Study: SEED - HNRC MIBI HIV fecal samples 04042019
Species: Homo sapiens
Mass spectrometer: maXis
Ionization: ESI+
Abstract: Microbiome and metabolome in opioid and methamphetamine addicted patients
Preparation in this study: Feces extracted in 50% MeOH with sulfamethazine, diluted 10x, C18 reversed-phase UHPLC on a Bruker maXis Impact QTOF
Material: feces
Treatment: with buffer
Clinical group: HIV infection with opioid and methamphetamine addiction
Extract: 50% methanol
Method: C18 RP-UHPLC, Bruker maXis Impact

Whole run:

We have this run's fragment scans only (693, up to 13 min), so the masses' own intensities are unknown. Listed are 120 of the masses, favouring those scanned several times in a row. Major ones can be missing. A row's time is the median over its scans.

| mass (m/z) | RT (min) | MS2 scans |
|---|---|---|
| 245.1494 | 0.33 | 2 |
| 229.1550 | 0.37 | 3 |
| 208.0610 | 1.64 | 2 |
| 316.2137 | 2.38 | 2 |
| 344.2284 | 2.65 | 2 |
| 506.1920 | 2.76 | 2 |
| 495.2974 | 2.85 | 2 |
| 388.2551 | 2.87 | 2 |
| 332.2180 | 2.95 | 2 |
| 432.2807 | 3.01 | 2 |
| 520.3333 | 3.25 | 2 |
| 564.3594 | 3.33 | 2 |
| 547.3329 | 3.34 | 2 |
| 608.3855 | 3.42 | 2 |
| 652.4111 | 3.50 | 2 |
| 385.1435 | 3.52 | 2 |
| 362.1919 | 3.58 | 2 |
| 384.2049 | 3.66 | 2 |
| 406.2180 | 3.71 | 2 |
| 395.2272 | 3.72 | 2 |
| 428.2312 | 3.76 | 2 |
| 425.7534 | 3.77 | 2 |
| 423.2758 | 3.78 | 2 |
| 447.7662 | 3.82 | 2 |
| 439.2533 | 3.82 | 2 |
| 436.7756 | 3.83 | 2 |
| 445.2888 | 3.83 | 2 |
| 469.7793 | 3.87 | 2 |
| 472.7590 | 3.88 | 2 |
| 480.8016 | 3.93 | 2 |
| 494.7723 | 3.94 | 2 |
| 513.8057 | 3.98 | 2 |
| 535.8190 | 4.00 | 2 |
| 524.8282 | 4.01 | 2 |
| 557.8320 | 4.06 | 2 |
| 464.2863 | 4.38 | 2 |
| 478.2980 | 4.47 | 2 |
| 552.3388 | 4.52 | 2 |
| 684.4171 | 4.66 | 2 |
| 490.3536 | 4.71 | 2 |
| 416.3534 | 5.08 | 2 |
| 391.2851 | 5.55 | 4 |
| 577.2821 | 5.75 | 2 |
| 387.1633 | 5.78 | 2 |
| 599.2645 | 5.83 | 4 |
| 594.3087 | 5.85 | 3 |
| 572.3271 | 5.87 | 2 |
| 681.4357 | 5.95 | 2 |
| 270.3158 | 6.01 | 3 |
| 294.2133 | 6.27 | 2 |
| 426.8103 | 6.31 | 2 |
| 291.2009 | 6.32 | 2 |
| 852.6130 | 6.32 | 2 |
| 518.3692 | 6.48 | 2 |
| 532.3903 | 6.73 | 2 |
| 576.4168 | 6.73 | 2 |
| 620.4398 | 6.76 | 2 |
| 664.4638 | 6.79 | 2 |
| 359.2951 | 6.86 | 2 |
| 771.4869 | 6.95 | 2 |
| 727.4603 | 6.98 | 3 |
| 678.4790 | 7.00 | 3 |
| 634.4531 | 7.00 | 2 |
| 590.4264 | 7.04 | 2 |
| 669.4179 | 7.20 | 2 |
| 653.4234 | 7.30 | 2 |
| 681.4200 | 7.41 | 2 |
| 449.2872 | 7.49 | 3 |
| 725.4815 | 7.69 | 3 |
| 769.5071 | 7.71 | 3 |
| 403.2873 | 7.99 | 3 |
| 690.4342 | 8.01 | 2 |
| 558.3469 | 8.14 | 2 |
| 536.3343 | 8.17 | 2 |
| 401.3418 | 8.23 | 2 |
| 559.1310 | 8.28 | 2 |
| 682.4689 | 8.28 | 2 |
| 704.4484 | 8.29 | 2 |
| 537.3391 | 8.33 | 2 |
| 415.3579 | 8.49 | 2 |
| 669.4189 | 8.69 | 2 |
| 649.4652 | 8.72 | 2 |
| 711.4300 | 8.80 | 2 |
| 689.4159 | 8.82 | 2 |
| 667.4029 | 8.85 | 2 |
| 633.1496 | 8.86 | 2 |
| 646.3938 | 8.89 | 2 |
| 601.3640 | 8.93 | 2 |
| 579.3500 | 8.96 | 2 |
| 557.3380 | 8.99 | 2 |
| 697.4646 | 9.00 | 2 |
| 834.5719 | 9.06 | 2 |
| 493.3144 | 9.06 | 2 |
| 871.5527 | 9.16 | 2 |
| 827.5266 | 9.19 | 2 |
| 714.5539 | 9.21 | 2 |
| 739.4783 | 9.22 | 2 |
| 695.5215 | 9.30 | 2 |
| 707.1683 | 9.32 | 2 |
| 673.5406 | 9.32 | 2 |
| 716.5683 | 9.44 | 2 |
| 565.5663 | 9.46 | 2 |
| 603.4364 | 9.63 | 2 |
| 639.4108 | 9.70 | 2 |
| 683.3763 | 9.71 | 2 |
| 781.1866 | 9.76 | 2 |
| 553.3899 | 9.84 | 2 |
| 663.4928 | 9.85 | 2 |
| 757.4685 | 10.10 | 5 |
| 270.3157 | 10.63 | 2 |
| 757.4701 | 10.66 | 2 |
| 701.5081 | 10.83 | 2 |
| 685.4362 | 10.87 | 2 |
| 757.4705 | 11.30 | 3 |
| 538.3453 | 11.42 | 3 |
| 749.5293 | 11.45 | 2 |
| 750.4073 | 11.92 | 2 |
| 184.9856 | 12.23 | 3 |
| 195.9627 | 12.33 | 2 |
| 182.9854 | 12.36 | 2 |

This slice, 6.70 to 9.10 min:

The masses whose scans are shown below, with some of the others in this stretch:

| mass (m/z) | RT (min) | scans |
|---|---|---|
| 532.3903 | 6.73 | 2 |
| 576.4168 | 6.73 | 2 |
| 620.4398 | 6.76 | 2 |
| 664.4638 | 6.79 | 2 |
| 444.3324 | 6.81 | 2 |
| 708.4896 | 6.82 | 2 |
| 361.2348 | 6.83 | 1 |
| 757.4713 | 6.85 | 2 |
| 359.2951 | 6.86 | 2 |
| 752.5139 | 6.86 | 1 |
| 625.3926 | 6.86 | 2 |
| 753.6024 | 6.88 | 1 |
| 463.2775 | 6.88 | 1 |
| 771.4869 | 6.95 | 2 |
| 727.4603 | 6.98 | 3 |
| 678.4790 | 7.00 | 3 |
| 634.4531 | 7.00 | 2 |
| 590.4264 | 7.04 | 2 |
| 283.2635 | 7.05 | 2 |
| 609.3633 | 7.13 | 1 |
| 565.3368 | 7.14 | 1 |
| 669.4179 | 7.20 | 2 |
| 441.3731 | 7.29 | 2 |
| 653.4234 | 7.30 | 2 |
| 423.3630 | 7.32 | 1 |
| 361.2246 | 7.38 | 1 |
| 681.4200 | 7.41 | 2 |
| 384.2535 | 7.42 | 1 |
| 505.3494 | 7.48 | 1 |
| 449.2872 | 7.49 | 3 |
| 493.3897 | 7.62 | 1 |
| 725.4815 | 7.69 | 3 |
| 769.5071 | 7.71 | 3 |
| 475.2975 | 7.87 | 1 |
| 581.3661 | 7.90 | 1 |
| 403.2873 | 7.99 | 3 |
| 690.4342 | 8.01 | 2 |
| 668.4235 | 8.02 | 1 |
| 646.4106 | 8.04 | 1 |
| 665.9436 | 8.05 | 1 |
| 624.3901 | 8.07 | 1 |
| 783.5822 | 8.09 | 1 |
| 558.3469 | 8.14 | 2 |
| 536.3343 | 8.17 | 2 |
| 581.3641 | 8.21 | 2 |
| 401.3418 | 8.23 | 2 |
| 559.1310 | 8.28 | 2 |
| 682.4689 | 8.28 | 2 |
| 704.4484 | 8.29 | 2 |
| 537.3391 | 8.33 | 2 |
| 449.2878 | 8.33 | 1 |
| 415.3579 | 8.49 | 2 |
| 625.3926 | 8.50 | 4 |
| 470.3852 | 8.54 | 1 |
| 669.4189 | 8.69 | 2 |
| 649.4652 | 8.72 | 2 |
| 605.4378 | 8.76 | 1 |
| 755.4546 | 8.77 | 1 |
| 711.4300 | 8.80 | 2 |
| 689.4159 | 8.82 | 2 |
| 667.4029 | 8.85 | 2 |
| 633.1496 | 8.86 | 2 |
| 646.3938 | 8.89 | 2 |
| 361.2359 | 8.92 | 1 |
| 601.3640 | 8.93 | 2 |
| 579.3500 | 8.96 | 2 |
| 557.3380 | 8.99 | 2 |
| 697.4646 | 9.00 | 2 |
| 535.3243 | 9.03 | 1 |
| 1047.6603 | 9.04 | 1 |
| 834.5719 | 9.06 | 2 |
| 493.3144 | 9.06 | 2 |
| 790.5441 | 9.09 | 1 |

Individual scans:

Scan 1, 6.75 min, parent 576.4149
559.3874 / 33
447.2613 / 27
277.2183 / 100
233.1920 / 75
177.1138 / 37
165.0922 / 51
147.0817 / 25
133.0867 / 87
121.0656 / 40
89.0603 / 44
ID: Losses from the precursor: NH3 to 559.3874. Fragments with one fitting formula: 89.0603 C4H9O2+.

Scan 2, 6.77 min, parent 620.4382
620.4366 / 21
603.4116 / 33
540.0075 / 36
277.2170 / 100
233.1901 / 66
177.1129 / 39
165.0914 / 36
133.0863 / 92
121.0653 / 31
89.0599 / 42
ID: Tentatively CCCCCCCCc1ccc(OCCOCCOCCOCCOCCOCCOCCOCCOCCO)cc1 or a related isomer (C32H58O10, [M+NH4]+). (p = 0.52).
Fragment ions:
89.0599: C4H9O2+
121.0653: C8H9O+
165.0914: C10H13O2+
177.1129: C8H17O4+
233.1901: C16H25O+
277.2170: C18H29O2+
603.4116: C32H59O10+ loss of NH3
620.4366: C32H62NO10+ (precursor)

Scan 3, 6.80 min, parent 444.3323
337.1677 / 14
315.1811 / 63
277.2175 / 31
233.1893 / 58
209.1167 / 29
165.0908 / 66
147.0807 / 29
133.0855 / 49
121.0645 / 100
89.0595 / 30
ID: Tentatively CC(C)(C)CC(C)(C)c1ccc(OCCOCCOCCOCCOCCO)cc1 (C24H42O6, [M+NH4]+). (p = 0.67). Likely class: Benzene and substituted derivatives.
Possible structures for C24H42O6 [M+NH4]+ (probability):
CC(C)(C)CC(C)(C)c1ccc(OCCOCCOCCOCCOCCO)cc1 0.67
CCCCCC(C)(C)c1ccc(OCCOCCOCCOCCOCCO)cc1 0.04
not listed 0.29
Fragment ions:
121.0645: C8H9O+
147.0807: C10H11O+
165.0908: C10H13O2+
209.1167: C12H17O3+
233.1893: C16H25O+
315.1811: C16H27O6+

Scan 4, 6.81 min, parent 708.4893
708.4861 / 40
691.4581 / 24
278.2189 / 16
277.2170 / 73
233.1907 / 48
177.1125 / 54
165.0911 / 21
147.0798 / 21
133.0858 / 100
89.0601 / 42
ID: Tentatively Octoxynol-11, CC(C)(C)CC(C)(C)c1ccc(OCCOCCOCCOCCOCCOCCOCCOCCOCCOCCOCCO)cc1 or a related isomer (C36H66O12, [M+NH4]+). (p = 0.51).
Possible structures for C36H66O12 [M+NH4]+ (probability):
Octoxynol-11, CC(C)(C)CC(C)(C)c1ccc(OCCOCCOCCOCCOCCOCCOCCOCCOCCOCCOCCO)cc1 0.41
CCCCCCCCc1ccc(OCCOCCOCCOCCOCCOCCOCCOCCOCCOCCOCCO)cc1 0.11
not listed 0.48
Fragment ions:
89.0601: C4H9O2+
147.0798: C10H11O+
165.0911: C10H13O2+
177.1125: C8H17O4+
233.1907: C16H25O+
277.2170: C18H29O2+
708.4861: C36H70NO12+ (precursor)

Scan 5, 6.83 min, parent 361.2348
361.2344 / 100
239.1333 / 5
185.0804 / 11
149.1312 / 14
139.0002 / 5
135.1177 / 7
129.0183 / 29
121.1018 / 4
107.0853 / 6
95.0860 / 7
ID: Ion formula probably C20H34NaO4+. (p = 0.88). Likely class: Prenol lipids. This scan alone may not settle the call.
Fragment ions:
95.0860: C7H11+
107.0853: C8H11+
121.1018: C9H13+
129.0183: C5H5O4+
135.1177: C10H15+
139.0002: C4H4NaO4+
185.0804: C9H13O4+
361.2344: C20H34NaO4+ (precursor)

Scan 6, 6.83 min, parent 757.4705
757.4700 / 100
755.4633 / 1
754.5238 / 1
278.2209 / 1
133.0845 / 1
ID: Ion formula probably C38H70NaO13+. Another ion of the same compound would help confirm this.

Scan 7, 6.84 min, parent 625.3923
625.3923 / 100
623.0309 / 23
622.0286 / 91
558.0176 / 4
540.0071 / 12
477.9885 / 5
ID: Ion formula C32H58NaO10+; adduct and structure open. Another ion of the same compound would help confirm this. Some main peaks are unassigned, so the spectrum may be mixed.

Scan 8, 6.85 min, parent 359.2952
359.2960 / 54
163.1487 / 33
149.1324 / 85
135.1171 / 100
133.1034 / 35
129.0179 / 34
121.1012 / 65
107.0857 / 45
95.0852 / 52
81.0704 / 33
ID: Tentatively Lithocholic acid, CC(CCC(=O)O)C1CCC2C3CCC4CC(O)CCC4(C)C3CCC12C (C24H40O3, [M+H-H2O]+). (p = 0.59). Likely class: Steroids and steroid derivatives.
Possible structures for C24H40O3 [M+H-H2O]+ (probability):
Lithocholic acid, CC(CCC(=O)O)C1CCC2C3CCC4CC(O)CCC4(C)C3CCC12C 0.59
CC(CCC(=O)O)C1CCC2C3CCC4CCCC(O)C4(C)C3CCC12C 0.04
7alpha-Hydroxy-5beta-cholan-24-oic Acid, CC(CCC(=O)O)C1CCC2C3C(O)CC4CCCCC4(C)C3CCC12C 0.03
not listed 0.34
Fragment ions:
81.0704: C6H9+
95.0852: C7H11+
107.0857: C8H11+
121.1012: C9H13+
135.1171: C10H15+
149.1324: C11H17+
163.1487: C12H19+
359.2960: C24H39O2+ (precursor)

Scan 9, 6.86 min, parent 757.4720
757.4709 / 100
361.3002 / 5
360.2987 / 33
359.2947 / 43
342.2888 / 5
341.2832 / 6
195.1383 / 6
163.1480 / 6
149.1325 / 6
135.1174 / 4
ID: Ion formula probably C38H70NaO13+. Another ion of the same compound would help confirm this. (p = 0.54).
Fragment ions:
135.1174: C10H15+
149.1325: C11H17+
163.1480: C12H19+
195.1383: C12H19O2+
341.2832: C24H37O+
359.2947: C24H39O2+
757.4709: C38H70NaO13+ (precursor)

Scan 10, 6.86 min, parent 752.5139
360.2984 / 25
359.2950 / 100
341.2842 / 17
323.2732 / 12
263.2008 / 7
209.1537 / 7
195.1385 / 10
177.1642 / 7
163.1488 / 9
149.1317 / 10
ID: Ion formula probably C38H74NO13+. This scan alone may not settle the call. (p = 0.68).
Possible structures for C38H70O13 [M+NH4]+ (probability):
CC(C)(C)CC(C)(C)c1ccc(OCCOCCOCCOCCOCCOCCOCCOCCOCCOCCOCCOCCO)cc1 0.27
CCCCCCCCc1ccc(OCCOCCOCCOCCOCCOCCOCCOCCOCCOCCOCCOCCO)cc1 0.11
not listed 0.62
Fragment ions:
149.1317: C11H17+
163.1488: C12H19+
177.1642: C13H21+
195.1385: C12H19O2+
209.1537: C13H21O2+
263.2008: C17H27O2+
323.2732: C24H35+
341.2842: C24H37O+
359.2950: C24H39O2+

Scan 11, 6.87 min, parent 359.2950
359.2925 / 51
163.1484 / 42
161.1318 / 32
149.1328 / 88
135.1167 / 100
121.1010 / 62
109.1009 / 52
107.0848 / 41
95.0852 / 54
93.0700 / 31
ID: Tentatively Lithocholic acid, CC(CCC(=O)O)C1CCC2C3CCC4CC(O)CCC4(C)C3CCC12C (C24H40O3, [M+H-H2O]+). (p = 0.60). Likely class: Steroids and steroid derivatives.
Possible structures for C24H40O3 [M+H-H2O]+ (probability):
Lithocholic acid, CC(CCC(=O)O)C1CCC2C3CCC4CC(O)CCC4(C)C3CCC12C 0.60
CC(CCC(=O)O)C1CCC2C3CCC4CCCC(O)C4(C)C3CCC12C 0.04
7alpha-Hydroxy-5beta-cholan-24-oic Acid, CC(CCC(=O)O)C1CCC2C3C(O)CC4CCCCC4(C)C3CCC12C 0.03
not listed 0.33
Fragment ions:
93.0700: C7H9+
95.0852: C7H11+
107.0848: C8H11+
109.1009: C8H13+
121.1010: C9H13+
135.1167: C10H15+
149.1328: C11H17+
161.1318: C12H17+
163.1484: C12H19+
359.2925: C24H39O2+ (precursor)

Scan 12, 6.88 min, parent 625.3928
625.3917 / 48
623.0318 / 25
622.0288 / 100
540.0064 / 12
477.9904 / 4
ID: Ion formula probably C32H58NaO10+. Another ion of the same compound would help confirm this. Some main peaks are unassigned, so the spectrum may be mixed.

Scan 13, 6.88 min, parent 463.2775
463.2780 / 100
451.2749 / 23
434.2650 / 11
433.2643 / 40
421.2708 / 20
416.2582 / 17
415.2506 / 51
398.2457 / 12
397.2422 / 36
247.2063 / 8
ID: No annotation.

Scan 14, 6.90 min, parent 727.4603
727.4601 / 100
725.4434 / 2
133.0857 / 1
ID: Ion formula probably C37H68NaO12+. This scan alone may not settle the call.

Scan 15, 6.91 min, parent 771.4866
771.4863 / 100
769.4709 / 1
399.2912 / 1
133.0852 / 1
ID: Ion formula probably C39H72NaO13+. Another ion of the same compound would help confirm this.

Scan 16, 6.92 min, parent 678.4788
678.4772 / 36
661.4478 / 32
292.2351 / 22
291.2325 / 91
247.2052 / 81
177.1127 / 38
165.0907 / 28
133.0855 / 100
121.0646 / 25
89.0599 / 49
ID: Tentatively CCCCCCCCCc1ccc(OCCOCCOCCOCCOCCOCCOCCOCCOCCOCCO)cc1 or a related isomer (C35H64O11, [M+NH4]+). (p = 0.51).
Possible structures for C35H64O11 [M+NH4]+ (probability):
CCCCCCCCCc1ccc(OCCOCCOCCOCCOCCOCCOCCOCCOCCOCCO)cc1 0.27
CCCCCCC(C)(C)c1ccc(OCCOCCOCCOCCOCCOCCOCCOCCOCCOCCO)cc1 0.16
CC(C)CC(C)CC(C)c1ccc(OCCOCCOCCOCCOCCOCCOCCOCCOCCOCCO)cc1 0.04
not listed 0.53
Fragment ions:
89.0599: C4H9O2+
121.0646: C8H9O+
165.0907: C10H13O2+
177.1127: C8H17O4+
247.2052: C17H27O+
291.2325: C19H31O2+
678.4772: C35H68NO11+ (precursor)

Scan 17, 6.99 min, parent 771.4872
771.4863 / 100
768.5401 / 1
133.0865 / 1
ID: Tentatively CCCCCCCCCc1ccc(OCCOCCOCCOCCOCCOCCOCCOCCOCCOCCOCCOCCO)cc1 or a related isomer (C39H72O13, [M+Na]+). (p = 0.52) Likely class: Phenol ethers. Another ion of the same compound would help confirm this.

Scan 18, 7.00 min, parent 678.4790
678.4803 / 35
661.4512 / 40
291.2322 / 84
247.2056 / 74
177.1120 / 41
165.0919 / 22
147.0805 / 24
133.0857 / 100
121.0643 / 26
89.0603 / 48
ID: Tentatively CCCCCCCCCc1ccc(OCCOCCOCCOCCOCCOCCOCCOCCOCCOCCO)cc1 or a related isomer (C35H64O11, [M+NH4]+). (p = 0.51).
Possible structures for C35H64O11 [M+NH4]+ (probability):
CCCCCCCCCc1ccc(OCCOCCOCCOCCOCCOCCOCCOCCOCCOCCO)cc1 0.27
CCCCCCC(C)(C)c1ccc(OCCOCCOCCOCCOCCOCCOCCOCCOCCOCCO)cc1 0.16
CC(C)CC(C)CC(C)c1ccc(OCCOCCOCCOCCOCCOCCOCCOCCOCCOCCO)cc1 0.04
not listed 0.53
Fragment ions:
89.0603: C4H9O2+
121.0643: C8H9O+
147.0805: C10H11O+
165.0919: C10H13O2+
177.1120: C8H17O4+
247.2056: C17H27O+
291.2322: C19H31O2+
661.4512: C35H65O11+ loss of NH3
678.4803: C35H68NO11+ (precursor)

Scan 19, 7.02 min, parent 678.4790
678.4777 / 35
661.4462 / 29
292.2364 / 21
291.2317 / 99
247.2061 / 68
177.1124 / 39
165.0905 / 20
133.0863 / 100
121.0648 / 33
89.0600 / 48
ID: Tentatively CCCCCCCCCc1ccc(OCCOCCOCCOCCOCCOCCOCCOCCOCCOCCO)cc1 or a related isomer (C35H64O11, [M+NH4]+). (p = 0.51).
Possible structures for C35H64O11 [M+NH4]+ (probability):
CCCCCCCCCc1ccc(OCCOCCOCCOCCOCCOCCOCCOCCOCCOCCO)cc1 0.27
CCCCCCC(C)(C)c1ccc(OCCOCCOCCOCCOCCOCCOCCOCCOCCOCCO)cc1 0.16
CC(C)CC(C)CC(C)c1ccc(OCCOCCOCCOCCOCCOCCOCCOCCOCCOCCO)cc1 0.04
not listed 0.53
Fragment ions:
89.0600: C4H9O2+
121.0648: C8H9O+
165.0905: C10H13O2+
177.1124: C8H17O4+
247.2061: C17H27O+
291.2317: C19H31O2+
678.4777: C35H68NO11+ (precursor)

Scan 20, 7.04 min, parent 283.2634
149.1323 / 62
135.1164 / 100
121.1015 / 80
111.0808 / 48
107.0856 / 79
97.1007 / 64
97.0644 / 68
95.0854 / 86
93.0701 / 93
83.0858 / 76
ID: C18H35O2+; most likely C18H34O2 as [M+H]+. No structure assigned. (p = 0.86). Likely class: Fatty Acyls.
Fragment ions:
83.0858: C6H11+
93.0701: C7H9+
95.0854: C7H11+
97.0644: C6H9O+
97.1007: C7H13+
107.0856: C8H11+
111.0808: C7H11O+
121.1015: C9H13+
135.1164: C10H15+
149.1323: C11H17+

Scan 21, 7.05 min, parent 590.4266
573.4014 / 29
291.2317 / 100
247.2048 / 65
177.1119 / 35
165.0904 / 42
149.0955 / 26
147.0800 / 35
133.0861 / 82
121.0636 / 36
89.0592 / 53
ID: Tentatively CCCCCCCCCc1ccc(OCCOCCOCCOCCOCCOCCOCCOCCO)cc1 or a related isomer (C31H56O9, [M+NH4]+). (p = 0.52). Likely class: Phenol ethers.
Possible structures for C31H56O9 [M+NH4]+ (probability):
CCCCCCCCCc1ccc(OCCOCCOCCOCCOCCOCCOCCOCCO)cc1 0.30
CCCCCCC(C)(C)c1ccc(OCCOCCOCCOCCOCCOCCOCCOCCO)cc1 0.20
not listed 0.50
Fragment ions:
147.0800: C10H11O+
149.0955: C10H13O+
165.0904: C10H13O2+
247.2048: C17H27O+
291.2317: C19H31O2+
573.4014: C31H57O9+ loss of NH3

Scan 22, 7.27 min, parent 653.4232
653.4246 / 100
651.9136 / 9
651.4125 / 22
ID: Ion formula probably C34H62NaO10+. Another ion of the same compound would help confirm this.

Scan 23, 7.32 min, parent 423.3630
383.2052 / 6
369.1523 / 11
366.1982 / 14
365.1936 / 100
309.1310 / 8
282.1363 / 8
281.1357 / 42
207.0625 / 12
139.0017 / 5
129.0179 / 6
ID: Ion formula C30H47O+; adduct and structure open. Another ion of the same compound would help confirm this. Some main peaks are unassigned, so the spectrum may be mixed.

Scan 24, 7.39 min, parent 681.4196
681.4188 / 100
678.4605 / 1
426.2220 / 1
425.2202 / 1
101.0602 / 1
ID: Ion formula probably C37H61O11+. This scan alone may not settle the call.

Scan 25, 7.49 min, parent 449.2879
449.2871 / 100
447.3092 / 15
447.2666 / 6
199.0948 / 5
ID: Ion formula C24H42NaO6+; adduct and structure open. Another ion of the same compound would help confirm this.

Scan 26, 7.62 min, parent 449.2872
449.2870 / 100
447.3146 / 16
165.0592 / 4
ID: Ion formula probably C24H42NaO6+. Another ion of the same compound would help confirm this.

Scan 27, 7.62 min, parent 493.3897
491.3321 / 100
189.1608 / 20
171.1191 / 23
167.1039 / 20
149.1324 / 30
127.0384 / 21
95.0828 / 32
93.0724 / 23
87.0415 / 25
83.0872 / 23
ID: Fragments with one fitting formula: 149.1324 C11H17+.

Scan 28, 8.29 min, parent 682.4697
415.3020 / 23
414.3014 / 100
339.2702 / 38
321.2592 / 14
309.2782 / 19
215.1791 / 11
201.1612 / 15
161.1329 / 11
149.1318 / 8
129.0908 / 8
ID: Fragments with one fitting formula: 161.1329 C12H17+, 129.0908 C7H13O2+.

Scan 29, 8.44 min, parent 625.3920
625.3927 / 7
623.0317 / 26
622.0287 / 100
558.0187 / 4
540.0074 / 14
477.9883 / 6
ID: Ion formula probably C32H58NaO10+. Another ion of the same compound would help confirm this. Some main peaks are unassigned, so the spectrum may be mixed.

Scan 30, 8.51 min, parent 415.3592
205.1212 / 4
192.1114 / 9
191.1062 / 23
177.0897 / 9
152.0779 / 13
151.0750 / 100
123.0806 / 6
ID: C28H47O2+; most likely C28H46O2 as [M+H]+. No structure assigned. (p = 0.70). Likely class: Prenol lipids.
Possible structures for C28H46O2 [M+H]+ (probability):
CC(C)=CCCC(C)CCCC(C)CCCC1(C)CCc2cc(O)c(C)c(C)c2O1 0.28
CC(C)=CCCC(C)CCCC(C)CCCC1(C)CCc2c(C)c(O)cc(C)c2O1 0.13
not listed 0.59
Fragment ions:
123.0806: C8H11O+
151.0750: C9H11O2+
191.1062: C12H15O2+

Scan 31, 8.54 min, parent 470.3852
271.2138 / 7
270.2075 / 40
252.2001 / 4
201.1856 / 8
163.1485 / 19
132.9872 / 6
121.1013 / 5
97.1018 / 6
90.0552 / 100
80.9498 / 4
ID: C27H52NO5+; most likely C27H51NO5 as [M+H]+. No structure assigned. (p = 0.95). Likely class: Carboxylic acids and derivatives.
Fragment ions:
90.0552: C3H8NO2+
97.1018: C7H13+
121.1013: C9H13+
163.1485: C12H19+
201.1856: C12H25O2+
270.2075: C15H28NO3+

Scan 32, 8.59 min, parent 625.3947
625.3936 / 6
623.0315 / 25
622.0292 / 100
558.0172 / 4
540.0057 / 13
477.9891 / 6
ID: Ion formula probably C34H57O10+. The call may need more than this one scan. Some main peaks are unassigned, so the spectrum may be mixed.

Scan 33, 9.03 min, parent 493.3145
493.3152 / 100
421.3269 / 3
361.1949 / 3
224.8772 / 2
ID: Ion formula probably C26H46NaO7+. Another ion of the same compound would help confirm this.

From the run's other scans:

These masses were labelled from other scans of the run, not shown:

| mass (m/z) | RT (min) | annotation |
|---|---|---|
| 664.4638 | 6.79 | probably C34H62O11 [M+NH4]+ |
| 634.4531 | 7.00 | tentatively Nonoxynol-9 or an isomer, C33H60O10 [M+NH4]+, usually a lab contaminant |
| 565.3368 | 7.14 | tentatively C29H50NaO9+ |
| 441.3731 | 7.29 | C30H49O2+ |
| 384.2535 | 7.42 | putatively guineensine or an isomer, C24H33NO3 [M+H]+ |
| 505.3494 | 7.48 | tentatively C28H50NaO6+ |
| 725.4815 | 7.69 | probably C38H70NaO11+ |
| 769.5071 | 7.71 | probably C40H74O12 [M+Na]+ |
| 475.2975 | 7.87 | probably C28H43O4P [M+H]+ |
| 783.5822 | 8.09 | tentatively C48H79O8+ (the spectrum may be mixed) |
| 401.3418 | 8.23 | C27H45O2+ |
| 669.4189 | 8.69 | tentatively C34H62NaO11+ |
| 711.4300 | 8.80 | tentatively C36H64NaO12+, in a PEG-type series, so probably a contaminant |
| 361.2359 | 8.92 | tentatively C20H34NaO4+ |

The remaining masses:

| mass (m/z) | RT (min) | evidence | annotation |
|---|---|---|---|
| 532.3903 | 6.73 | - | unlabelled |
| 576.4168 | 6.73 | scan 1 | unlabelled |
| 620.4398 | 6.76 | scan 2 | tentatively CCCCCCCCc1ccc(OCCOCCOCCOCCOCCOCCOCCOCCOCCO)cc1 or an isomer, C32H58O10 [M+NH4]+, usually a lab contaminant |
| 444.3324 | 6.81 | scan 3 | tentatively CC(C)(C)CC(C)(C)c1ccc(OCCOCCOCCOCCOCCO)cc1, C24H42O6 [M+NH4]+, usually a lab contaminant |
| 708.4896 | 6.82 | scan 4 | tentatively Octoxynol-11 or an isomer, C36H66O12 [M+NH4]+, usually a lab contaminant |
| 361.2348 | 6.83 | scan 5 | tentatively C20H34NaO4+ |
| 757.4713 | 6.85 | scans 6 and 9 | tentatively C38H70NaO13+ |
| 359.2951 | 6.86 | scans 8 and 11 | tentatively Lithocholic acid, C24H40O3 [M+H-H2O]+ |
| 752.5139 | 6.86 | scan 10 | tentatively C38H74NO13+ |
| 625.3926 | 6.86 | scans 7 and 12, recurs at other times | probably C32H58NaO10+ (the spectrum may be mixed) (perhaps background, or a peak's tail) |
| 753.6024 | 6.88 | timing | probably [2M+H]+ of the molecule that gives 359.2951 (tentatively Lithocholic acid) |
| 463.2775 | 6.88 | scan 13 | unlabelled |
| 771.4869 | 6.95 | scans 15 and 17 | tentatively CCCCCCCCCc1ccc(OCCOCCOCCOCCOCCOCCOCCOCCOCCOCCOCCOCCO)cc1 or an isomer, C39H72O13 [M+Na]+, usually a lab contaminant |
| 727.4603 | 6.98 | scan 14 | tentatively C37H68NaO12+ |
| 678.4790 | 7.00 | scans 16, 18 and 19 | tentatively CCCCCCCCCc1ccc(OCCOCCOCCOCCOCCOCCOCCOCCOCCOCCO)cc1 or an isomer, C35H64O11 [M+NH4]+, usually a lab contaminant |
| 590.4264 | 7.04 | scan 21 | tentatively CCCCCCCCCc1ccc(OCCOCCOCCOCCOCCOCCOCCOCCO)cc1 or an isomer, C31H56O9 [M+NH4]+, usually a lab contaminant |
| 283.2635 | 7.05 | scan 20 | probably C18H34O2 [M+H]+ |
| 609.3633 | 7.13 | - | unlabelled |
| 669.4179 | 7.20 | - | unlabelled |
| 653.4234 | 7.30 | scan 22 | tentatively C34H62NaO10+ |
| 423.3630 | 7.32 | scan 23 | probably C30H47O+ (the spectrum may be mixed) |
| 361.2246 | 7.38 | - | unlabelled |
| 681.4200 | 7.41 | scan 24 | tentatively C37H61O11+ |
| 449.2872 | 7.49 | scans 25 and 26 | probably C24H42NaO6+ |
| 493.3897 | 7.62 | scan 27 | unlabelled |
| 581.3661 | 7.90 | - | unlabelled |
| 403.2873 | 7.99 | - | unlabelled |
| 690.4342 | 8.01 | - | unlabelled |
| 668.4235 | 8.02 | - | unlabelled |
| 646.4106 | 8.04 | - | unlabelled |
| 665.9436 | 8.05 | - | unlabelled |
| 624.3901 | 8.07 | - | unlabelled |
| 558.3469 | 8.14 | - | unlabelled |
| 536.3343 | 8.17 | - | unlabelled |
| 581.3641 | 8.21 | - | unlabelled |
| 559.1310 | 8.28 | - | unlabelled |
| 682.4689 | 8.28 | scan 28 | unlabelled |
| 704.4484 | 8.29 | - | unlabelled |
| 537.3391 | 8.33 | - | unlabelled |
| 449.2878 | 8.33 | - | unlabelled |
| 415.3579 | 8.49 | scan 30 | probably C28H46O2 [M+H]+ |
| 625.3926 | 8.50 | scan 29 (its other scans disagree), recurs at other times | tentatively C32H58NaO10+ (the spectrum may be mixed) (perhaps background, or a peak's tail) |
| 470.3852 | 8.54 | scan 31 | probably C27H51NO5 [M+H]+ |
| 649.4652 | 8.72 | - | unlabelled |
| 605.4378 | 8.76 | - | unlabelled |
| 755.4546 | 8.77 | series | probably a PEG-type polymer or detergent, in a series with steps of C2H4O |
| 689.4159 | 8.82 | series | probably a PEG-type polymer or detergent, in a series with steps of C2H4O |
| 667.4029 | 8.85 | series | probably a PEG-type polymer or detergent, in a series with steps of C2H4O |
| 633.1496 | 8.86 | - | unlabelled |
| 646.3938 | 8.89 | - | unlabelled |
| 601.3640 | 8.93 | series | probably a PEG-type polymer or detergent, in a series with steps of C2H4O |
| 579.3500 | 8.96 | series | probably a PEG-type polymer or detergent, in a series with steps of C2H4O |
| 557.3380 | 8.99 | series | probably a PEG-type polymer or detergent, in a series with steps of C2H4O |
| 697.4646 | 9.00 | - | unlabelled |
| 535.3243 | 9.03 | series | probably a PEG-type polymer or detergent, in a series with steps of C2H4O |
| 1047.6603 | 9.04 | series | probably a PEG-type polymer or detergent, in a series with steps of C2H4O |
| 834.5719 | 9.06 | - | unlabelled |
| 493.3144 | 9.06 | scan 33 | tentatively C26H46NaO7+ |
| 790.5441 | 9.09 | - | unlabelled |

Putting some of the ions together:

- At 6.86 min, 2 masses probably come from one molecule, tentatively Lithocholic acid (C24H40O3): 359.2951 [M+H-H2O]+ and 753.6024 [2M+H]+.